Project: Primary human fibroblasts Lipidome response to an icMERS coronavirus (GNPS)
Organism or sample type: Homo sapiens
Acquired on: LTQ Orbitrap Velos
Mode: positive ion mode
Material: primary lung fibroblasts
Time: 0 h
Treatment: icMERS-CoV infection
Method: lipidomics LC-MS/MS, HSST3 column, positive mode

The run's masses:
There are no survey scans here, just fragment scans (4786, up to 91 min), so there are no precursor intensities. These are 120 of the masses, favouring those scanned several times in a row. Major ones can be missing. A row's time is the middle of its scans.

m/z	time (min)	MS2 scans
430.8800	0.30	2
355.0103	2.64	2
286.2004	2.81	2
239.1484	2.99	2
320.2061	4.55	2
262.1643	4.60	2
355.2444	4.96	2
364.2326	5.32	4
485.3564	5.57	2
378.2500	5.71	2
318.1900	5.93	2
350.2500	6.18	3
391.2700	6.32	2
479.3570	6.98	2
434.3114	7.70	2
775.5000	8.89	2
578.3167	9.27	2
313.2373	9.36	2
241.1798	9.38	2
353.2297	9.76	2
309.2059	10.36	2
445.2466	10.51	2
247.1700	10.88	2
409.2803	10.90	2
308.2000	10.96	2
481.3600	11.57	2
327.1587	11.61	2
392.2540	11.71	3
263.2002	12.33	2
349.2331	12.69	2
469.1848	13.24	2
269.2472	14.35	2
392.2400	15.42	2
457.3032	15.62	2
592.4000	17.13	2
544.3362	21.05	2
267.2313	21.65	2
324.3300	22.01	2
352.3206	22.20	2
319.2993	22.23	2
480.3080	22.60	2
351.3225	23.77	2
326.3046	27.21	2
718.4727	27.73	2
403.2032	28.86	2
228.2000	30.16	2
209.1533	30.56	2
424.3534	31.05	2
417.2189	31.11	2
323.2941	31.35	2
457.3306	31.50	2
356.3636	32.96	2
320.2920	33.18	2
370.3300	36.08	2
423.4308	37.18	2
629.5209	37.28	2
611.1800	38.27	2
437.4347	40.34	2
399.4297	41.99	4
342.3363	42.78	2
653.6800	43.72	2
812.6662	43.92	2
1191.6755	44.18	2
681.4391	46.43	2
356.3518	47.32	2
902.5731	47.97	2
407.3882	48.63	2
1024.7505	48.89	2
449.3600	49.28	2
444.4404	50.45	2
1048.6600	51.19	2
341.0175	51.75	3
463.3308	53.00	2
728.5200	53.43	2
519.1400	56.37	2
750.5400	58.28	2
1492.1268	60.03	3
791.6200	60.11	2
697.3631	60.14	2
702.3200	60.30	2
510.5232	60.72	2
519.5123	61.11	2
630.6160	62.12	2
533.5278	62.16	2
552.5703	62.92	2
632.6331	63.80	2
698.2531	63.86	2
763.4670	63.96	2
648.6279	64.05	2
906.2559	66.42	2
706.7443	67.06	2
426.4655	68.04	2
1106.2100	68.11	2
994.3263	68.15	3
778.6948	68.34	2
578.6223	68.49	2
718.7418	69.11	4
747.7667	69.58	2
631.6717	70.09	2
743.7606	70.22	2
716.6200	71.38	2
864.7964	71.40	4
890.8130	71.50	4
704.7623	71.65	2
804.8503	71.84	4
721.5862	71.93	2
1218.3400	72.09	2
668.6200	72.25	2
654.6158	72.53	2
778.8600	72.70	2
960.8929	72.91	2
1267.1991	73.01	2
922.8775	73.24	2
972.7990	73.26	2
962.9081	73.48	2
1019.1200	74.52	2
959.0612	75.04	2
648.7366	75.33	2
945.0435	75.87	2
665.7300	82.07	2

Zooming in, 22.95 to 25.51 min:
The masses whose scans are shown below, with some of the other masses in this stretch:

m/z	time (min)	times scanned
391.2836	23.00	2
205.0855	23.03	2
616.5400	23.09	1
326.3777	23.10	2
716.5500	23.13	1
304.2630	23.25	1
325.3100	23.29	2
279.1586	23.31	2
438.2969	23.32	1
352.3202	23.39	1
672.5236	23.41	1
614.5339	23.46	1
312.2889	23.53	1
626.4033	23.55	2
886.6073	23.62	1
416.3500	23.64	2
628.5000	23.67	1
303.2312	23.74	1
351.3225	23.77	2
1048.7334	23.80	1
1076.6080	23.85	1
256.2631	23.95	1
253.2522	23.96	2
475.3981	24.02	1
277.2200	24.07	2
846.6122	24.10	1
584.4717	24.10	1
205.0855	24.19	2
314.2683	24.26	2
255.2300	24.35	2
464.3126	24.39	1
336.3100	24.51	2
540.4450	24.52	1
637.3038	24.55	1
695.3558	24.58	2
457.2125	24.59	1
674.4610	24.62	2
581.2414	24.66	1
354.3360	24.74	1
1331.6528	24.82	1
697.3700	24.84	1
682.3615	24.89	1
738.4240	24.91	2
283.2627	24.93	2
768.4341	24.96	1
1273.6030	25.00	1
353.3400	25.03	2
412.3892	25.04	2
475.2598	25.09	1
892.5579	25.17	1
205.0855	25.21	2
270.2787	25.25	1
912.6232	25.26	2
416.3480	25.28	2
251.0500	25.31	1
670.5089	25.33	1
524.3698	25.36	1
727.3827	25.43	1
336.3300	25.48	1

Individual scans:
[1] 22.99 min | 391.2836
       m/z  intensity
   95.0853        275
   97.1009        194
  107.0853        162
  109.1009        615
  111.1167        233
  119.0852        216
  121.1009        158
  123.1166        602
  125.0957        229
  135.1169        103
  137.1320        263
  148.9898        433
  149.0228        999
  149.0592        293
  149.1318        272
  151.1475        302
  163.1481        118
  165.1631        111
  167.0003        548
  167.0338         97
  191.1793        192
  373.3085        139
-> Ion formula probably C24H39O4+.
Peak assignments:
- m/z 191.1793 C14H23+
- m/z 167.0338 C8H7O4+
- m/z 165.1631 C12H21+
- m/z 163.1481 C12H19+
- m/z 151.1475 C11H19+
- m/z 149.1318 C11H17+
- m/z 149.0592 C9H9O2+
- m/z 149.0228 C8H5O3+
- m/z 137.1320 C10H17+
- m/z 135.1169 C10H15+
- m/z 125.0957 C8H13O+
- m/z 123.1166 C9H15+
- m/z 121.1009 C9H13+
- m/z 119.0852 C9H11+
- m/z 111.1167 C8H15+
- m/z 109.1009 C8H13+
- m/z 107.0853 C8H11+
- m/z 97.1009 C7H13+
- m/z 95.0853 C7H11+

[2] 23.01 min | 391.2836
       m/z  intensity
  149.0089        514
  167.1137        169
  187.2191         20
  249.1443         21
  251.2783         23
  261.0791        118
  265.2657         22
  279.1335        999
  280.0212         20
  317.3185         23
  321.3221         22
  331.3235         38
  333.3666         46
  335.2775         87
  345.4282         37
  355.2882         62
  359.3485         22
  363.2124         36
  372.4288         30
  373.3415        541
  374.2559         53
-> Ion formula probably C24H39O4+. A better scan would help confirm this. Some main peaks are unassigned, so the spectrum may be mixed.

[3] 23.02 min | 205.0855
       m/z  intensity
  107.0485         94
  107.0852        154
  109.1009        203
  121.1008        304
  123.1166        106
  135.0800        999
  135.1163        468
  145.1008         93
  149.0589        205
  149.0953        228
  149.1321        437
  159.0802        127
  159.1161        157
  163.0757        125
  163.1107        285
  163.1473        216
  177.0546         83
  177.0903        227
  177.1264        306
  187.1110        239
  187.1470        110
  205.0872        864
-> Composition C12H13O3+; not identified further.

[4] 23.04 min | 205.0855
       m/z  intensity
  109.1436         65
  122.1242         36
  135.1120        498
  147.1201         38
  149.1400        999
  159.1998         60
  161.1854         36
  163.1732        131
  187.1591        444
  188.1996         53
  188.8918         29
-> Composition C12H13O3+; not identified further. A better scan would help confirm this. Some main peaks are unassigned, so the spectrum may be mixed.

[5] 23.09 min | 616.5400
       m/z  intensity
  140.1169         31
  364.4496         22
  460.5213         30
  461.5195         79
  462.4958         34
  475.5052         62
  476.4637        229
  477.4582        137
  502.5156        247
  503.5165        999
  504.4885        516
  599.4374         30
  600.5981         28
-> Likely inorganic or metal-containing ion. A better scan would help confirm this.

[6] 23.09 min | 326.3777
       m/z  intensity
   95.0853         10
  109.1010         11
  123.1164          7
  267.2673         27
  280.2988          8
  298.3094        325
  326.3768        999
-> Ion formula probably C22H48N+. A better scan would help confirm this.

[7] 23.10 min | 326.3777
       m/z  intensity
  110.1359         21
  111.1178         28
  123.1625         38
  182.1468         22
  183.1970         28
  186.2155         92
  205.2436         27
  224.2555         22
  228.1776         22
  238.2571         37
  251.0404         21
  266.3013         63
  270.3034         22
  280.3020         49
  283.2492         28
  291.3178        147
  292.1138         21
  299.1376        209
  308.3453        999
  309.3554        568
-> Ion formula probably C22H48N+.
Structure candidates, most likely first:
- Didecyl-dimethylammonium, CCCCCCCCCC[N+](C)(C)CCCCCCCCCC as [M]+: 0.26
- docosan-1-amine, CCCCCCCCCCCCCCCCCCCCCCN as [M+H]+: 0.06
- something else: 0.68

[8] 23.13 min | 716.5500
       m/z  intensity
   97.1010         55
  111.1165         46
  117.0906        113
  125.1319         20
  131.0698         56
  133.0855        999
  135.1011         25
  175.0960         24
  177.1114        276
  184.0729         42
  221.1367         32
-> Tentatively CCCCCCCCCCCCCCOCCOCCOCCOCCOCCOCCOCCOCCOCCOCCOCCO or a related isomer (C36H74O12, [M+NH4]+). Class: Organooxygen compounds.
Structure candidates for C36H74O12 [M+NH4]+, most likely first:
- CCCCCCCCCCCCCCOCCOCCOCCOCCOCCOCCOCCOCCOCCOCCOCCO: 0.32
- something else: 0.68
Peak assignments:
- m/z 177.1114 C8H17O4+
- m/z 133.0855 C6H13O3+
- m/z 131.0698 C6H11O3+
- m/z 117.0906 C6H13O2+
- m/z 111.1165 C8H15+
- m/z 97.1010 C7H13+

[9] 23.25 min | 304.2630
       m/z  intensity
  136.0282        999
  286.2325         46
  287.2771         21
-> Ion formula probably C20H34NO+. Some main peaks are unassigned, so the spectrum may be mixed.

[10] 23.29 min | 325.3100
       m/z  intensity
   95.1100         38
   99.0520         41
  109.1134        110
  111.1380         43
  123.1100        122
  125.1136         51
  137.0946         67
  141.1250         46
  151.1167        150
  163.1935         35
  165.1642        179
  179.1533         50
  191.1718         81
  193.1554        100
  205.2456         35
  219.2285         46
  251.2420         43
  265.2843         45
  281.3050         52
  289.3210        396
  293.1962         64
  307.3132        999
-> Composition C21H41O2+; not identified further. A better scan would help confirm this. Some main peaks are unassigned, so the spectrum may be mixed.

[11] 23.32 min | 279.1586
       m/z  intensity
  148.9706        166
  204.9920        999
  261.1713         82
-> Composition C16H23O4+; not identified further. A better scan would help confirm this. Some main peaks are unassigned, so the spectrum may be mixed.

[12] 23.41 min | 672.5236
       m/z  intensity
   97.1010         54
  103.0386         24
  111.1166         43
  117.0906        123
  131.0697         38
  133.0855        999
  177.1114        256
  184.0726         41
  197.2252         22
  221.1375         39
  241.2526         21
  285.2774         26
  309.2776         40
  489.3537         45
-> Tentatively CCCCCCCCCCCCCCOCCOCCOCCOCCOCCOCCOCCOCCOCCOCCO or a related isomer (C34H70O11, [M+NH4]+). Class: Organooxygen compounds.
Structure candidates for C34H70O11 [M+NH4]+, most likely first:
- CCCCCCCCCCCCCCOCCOCCOCCOCCOCCOCCOCCOCCOCCOCCO: 0.30
- something else: 0.70
Peak assignments:
- m/z 177.1114 C8H17O4+
- m/z 133.0855 C6H13O3+
- m/z 117.0906 C6H13O2+
- m/z 111.1166 C8H15+
- m/z 97.1010 C7H13+

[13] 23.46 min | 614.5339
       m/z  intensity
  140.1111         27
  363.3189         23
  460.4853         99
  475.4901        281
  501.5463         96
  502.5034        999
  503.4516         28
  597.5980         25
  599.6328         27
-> Likely inorganic or metal-containing ion. A better scan would help confirm this.

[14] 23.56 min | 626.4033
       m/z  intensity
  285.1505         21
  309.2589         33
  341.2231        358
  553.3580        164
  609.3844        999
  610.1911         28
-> Composition C37H56NO7+; not identified further. A better scan would help confirm this.

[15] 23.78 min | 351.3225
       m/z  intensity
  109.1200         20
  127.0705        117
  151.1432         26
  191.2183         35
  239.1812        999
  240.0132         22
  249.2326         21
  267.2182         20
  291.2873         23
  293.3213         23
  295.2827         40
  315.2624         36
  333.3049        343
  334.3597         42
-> Ion formula probably C19H39N6+. A better scan would help confirm this. Some main peaks are unassigned, so the spectrum may be mixed.

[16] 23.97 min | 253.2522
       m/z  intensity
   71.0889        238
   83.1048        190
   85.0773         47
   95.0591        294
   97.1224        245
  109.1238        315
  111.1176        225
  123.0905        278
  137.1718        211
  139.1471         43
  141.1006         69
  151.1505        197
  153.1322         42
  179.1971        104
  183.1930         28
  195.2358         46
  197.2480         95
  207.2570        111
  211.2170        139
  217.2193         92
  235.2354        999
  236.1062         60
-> Composition C17H33O+; not identified further. A better scan would help confirm this. Some main peaks are unassigned, so the spectrum may be mixed.

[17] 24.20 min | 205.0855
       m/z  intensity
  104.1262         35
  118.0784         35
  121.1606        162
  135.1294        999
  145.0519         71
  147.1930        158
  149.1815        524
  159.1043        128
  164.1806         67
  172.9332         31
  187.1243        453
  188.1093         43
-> Composition C12H13O3+; not identified further. A better scan would help confirm this. Some main peaks are unassigned, so the spectrum may be mixed.

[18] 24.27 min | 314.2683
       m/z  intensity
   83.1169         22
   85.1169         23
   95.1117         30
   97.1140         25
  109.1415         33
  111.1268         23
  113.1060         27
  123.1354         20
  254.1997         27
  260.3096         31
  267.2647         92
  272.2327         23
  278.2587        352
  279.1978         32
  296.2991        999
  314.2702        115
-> Ion formula probably C18H36NO3+. A better scan would help confirm this. Some main peaks are unassigned, so the spectrum may be mixed.

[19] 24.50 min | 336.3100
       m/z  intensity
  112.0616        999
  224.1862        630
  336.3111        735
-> Tentatively CC(C)(C)CC(C)(C)Nc1ncnc(NC(C)(C)CC(C)(C)C)n1 (C19H37N5, [M+H]+). Class: Triazines.
Structure candidates for C19H37N5 [M+H]+, most likely first:
- CC(C)(C)CC(C)(C)Nc1ncnc(NC(C)(C)CC(C)(C)C)n1: 0.51
- 2-N,4-N-bis(2-ethylhexyl)-1,3,5-triazine-2,4-diamine, CCCCC(CC)CNc1ncnc(NCC(CC)CCCC)n1: 0.06
- CCC(C)(C)C(C)(C)Nc1ncnc(NC(C)(C)C(C)(C)CC)n1: 0.03
- something else: 0.40
Peak assignments:
- m/z 336.3111 C19H38N5+ (precursor)
- m/z 224.1862 C11H22N5+

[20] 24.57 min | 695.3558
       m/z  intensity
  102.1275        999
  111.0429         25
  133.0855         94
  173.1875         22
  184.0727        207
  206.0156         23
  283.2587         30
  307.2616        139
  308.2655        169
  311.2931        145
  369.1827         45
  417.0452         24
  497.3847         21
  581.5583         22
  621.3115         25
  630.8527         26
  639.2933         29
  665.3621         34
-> Ion formula probably C35H57N2O8P2+. Another ion of the same compound would help confirm this.
Peak assignments:
- m/z 311.2931 C20H39O2+
- m/z 307.2616 C20H35O2+
- m/z 184.0727 C5H15NO4P+
- m/z 102.1275 C6H16N+

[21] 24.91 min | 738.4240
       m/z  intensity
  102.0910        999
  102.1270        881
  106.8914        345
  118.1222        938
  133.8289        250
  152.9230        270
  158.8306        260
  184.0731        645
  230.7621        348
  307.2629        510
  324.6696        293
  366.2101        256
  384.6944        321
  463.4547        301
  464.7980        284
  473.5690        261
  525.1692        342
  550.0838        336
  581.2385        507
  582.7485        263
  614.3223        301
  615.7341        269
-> Tentative formulas, best first: C35H64NO15+ 0.19. Fragments with one fitting formula: 118.1222 C6H16NO+, 102.1270 C6H16N+.

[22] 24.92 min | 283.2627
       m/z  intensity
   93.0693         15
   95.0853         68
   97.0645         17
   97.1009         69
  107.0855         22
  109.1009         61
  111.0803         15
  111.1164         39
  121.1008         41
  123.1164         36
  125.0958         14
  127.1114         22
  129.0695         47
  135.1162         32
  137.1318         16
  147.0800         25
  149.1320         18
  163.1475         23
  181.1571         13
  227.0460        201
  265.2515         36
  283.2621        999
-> Likely formula C18H34O2 ([M+H]+, ion C18H35O2+).
Peak assignments:
- m/z 283.2621 C18H35O2+ (precursor)
- m/z 265.2515 C18H33O+ (H2O lost)
- m/z 181.1571 C12H21O+
- m/z 149.1320 C11H17+
- m/z 137.1318 C10H17+
- m/z 135.1162 C10H15+
- m/z 127.1114 C8H15O+
- m/z 125.0958 C8H13O+
- m/z 123.1164 C9H15+
- m/z 121.1008 C9H13+
- m/z 111.1164 C8H15+
- m/z 111.0803 C7H11O+
- m/z 109.1009 C8H13+
- m/z 107.0855 C8H11+
- m/z 97.1009 C7H13+
- m/z 97.0645 C6H9O+
- m/z 95.0853 C7H11+
- m/z 93.0693 C7H9+

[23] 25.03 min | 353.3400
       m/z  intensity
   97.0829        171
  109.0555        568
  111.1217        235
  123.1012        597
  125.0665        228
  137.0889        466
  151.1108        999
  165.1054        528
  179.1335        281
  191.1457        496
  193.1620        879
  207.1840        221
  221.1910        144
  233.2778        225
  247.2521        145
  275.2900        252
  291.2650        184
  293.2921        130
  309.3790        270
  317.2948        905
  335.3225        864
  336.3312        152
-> Composition C23H45O2+; not identified further. A better scan would help confirm this. Some main peaks are unassigned, so the spectrum may be mixed.

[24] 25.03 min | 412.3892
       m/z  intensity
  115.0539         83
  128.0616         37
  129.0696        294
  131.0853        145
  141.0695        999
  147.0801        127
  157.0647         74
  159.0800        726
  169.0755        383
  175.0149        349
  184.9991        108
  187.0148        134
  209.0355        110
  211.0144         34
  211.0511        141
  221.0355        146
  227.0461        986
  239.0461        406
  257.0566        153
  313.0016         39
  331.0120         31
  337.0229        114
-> Fragments with one fitting formula: 141.0695 C11H9+, 131.0853 C10H11+, 129.0696 C10H9+, 115.0539 C9H7+.

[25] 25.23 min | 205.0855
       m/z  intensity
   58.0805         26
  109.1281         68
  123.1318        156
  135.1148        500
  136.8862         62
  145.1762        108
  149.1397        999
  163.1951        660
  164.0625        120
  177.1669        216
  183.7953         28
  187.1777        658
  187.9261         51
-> Composition C12H13O3+; not identified further. A better scan would help confirm this. Some main peaks are unassigned, so the spectrum may be mixed.

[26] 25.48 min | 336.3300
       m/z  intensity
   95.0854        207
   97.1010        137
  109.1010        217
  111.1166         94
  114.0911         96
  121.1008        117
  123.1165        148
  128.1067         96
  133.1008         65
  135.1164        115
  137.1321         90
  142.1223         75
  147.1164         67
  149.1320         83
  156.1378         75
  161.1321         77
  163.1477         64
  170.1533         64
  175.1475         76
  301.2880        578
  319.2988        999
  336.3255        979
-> Fragments with one fitting formula: 135.1164 C10H15+, 133.1008 C10H13+, 123.1165 C9H15+, 121.1008 C9H13+, 111.1166 C8H15+, 109.1010 C8H13+, 97.1010 C7H13+, 95.0854 C7H11+.

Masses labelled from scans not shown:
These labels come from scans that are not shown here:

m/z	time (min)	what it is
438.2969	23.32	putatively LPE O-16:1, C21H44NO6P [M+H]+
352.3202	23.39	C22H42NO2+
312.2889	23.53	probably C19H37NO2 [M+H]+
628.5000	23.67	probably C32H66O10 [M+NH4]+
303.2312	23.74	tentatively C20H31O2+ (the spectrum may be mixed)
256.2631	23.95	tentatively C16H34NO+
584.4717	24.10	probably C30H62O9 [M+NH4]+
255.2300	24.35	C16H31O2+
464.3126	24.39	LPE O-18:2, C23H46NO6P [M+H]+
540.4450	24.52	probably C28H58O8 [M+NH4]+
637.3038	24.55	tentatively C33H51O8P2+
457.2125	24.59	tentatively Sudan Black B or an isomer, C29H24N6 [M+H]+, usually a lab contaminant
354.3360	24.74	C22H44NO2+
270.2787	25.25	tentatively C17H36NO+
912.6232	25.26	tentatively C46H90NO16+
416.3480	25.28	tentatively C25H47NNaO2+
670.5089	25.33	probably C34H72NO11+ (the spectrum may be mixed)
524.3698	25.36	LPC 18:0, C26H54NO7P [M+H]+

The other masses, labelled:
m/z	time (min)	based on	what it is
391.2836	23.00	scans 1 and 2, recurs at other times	tentatively C24H39O4+ (perhaps background, or a peak's tail)
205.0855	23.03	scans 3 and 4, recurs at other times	probably C12H13O3+ (perhaps background, or a peak's tail)
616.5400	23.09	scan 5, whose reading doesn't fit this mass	unknown
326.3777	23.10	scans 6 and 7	tentatively C22H48N+
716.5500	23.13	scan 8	tentatively CCCCCCCCCCCCCCOCCOCCOCCOCCOCCOCCOCCOCCOCCOCCOCCO or an isomer, C36H74O12 [M+NH4]+, usually a lab contaminant
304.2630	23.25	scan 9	tentatively C20H34NO+ (the spectrum may be mixed)
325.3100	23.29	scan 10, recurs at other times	probably C21H41O2+ (the spectrum may be mixed) (perhaps background, or a peak's tail)
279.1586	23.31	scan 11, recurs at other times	probably C16H23O4+ (the spectrum may be mixed) (perhaps background, or a peak's tail)
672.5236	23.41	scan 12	tentatively CCCCCCCCCCCCCCOCCOCCOCCOCCOCCOCCOCCOCCOCCOCCO or an isomer, C34H70O11 [M+NH4]+, usually a lab contaminant
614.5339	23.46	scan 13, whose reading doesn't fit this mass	unknown
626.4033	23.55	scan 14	probably C37H56NO7+
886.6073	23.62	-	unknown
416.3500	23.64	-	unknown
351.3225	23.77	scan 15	tentatively C19H39N6+ (the spectrum may be mixed)
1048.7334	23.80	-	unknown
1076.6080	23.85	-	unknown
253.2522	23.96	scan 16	probably C17H33O+ (the spectrum may be mixed)
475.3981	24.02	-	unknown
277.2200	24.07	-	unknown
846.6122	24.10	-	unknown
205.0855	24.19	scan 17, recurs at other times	probably C12H13O3+ (the spectrum may be mixed) (perhaps background, or a peak's tail)
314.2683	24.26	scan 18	tentatively C18H36NO3+ (the spectrum may be mixed)
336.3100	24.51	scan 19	tentatively CC(C)(C)CC(C)(C)Nc1ncnc(NC(C)(C)CC(C)(C)C)n1, C19H37N5 [M+H]+, usually a lab contaminant
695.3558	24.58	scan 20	tentatively C35H57N2O8P2+
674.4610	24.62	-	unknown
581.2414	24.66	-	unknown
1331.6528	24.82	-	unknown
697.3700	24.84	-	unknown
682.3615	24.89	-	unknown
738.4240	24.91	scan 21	unknown
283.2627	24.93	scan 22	probably C18H34O2 [M+H]+
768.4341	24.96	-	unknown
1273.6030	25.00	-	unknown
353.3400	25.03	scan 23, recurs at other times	probably C23H45O2+ (the spectrum may be mixed) (perhaps background, or a peak's tail)
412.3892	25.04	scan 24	unknown
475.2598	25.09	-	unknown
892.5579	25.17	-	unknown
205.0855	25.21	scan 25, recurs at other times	probably C12H13O3+ (the spectrum may be mixed) (perhaps background, or a peak's tail)
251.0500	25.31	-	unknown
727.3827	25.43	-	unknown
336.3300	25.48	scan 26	unknown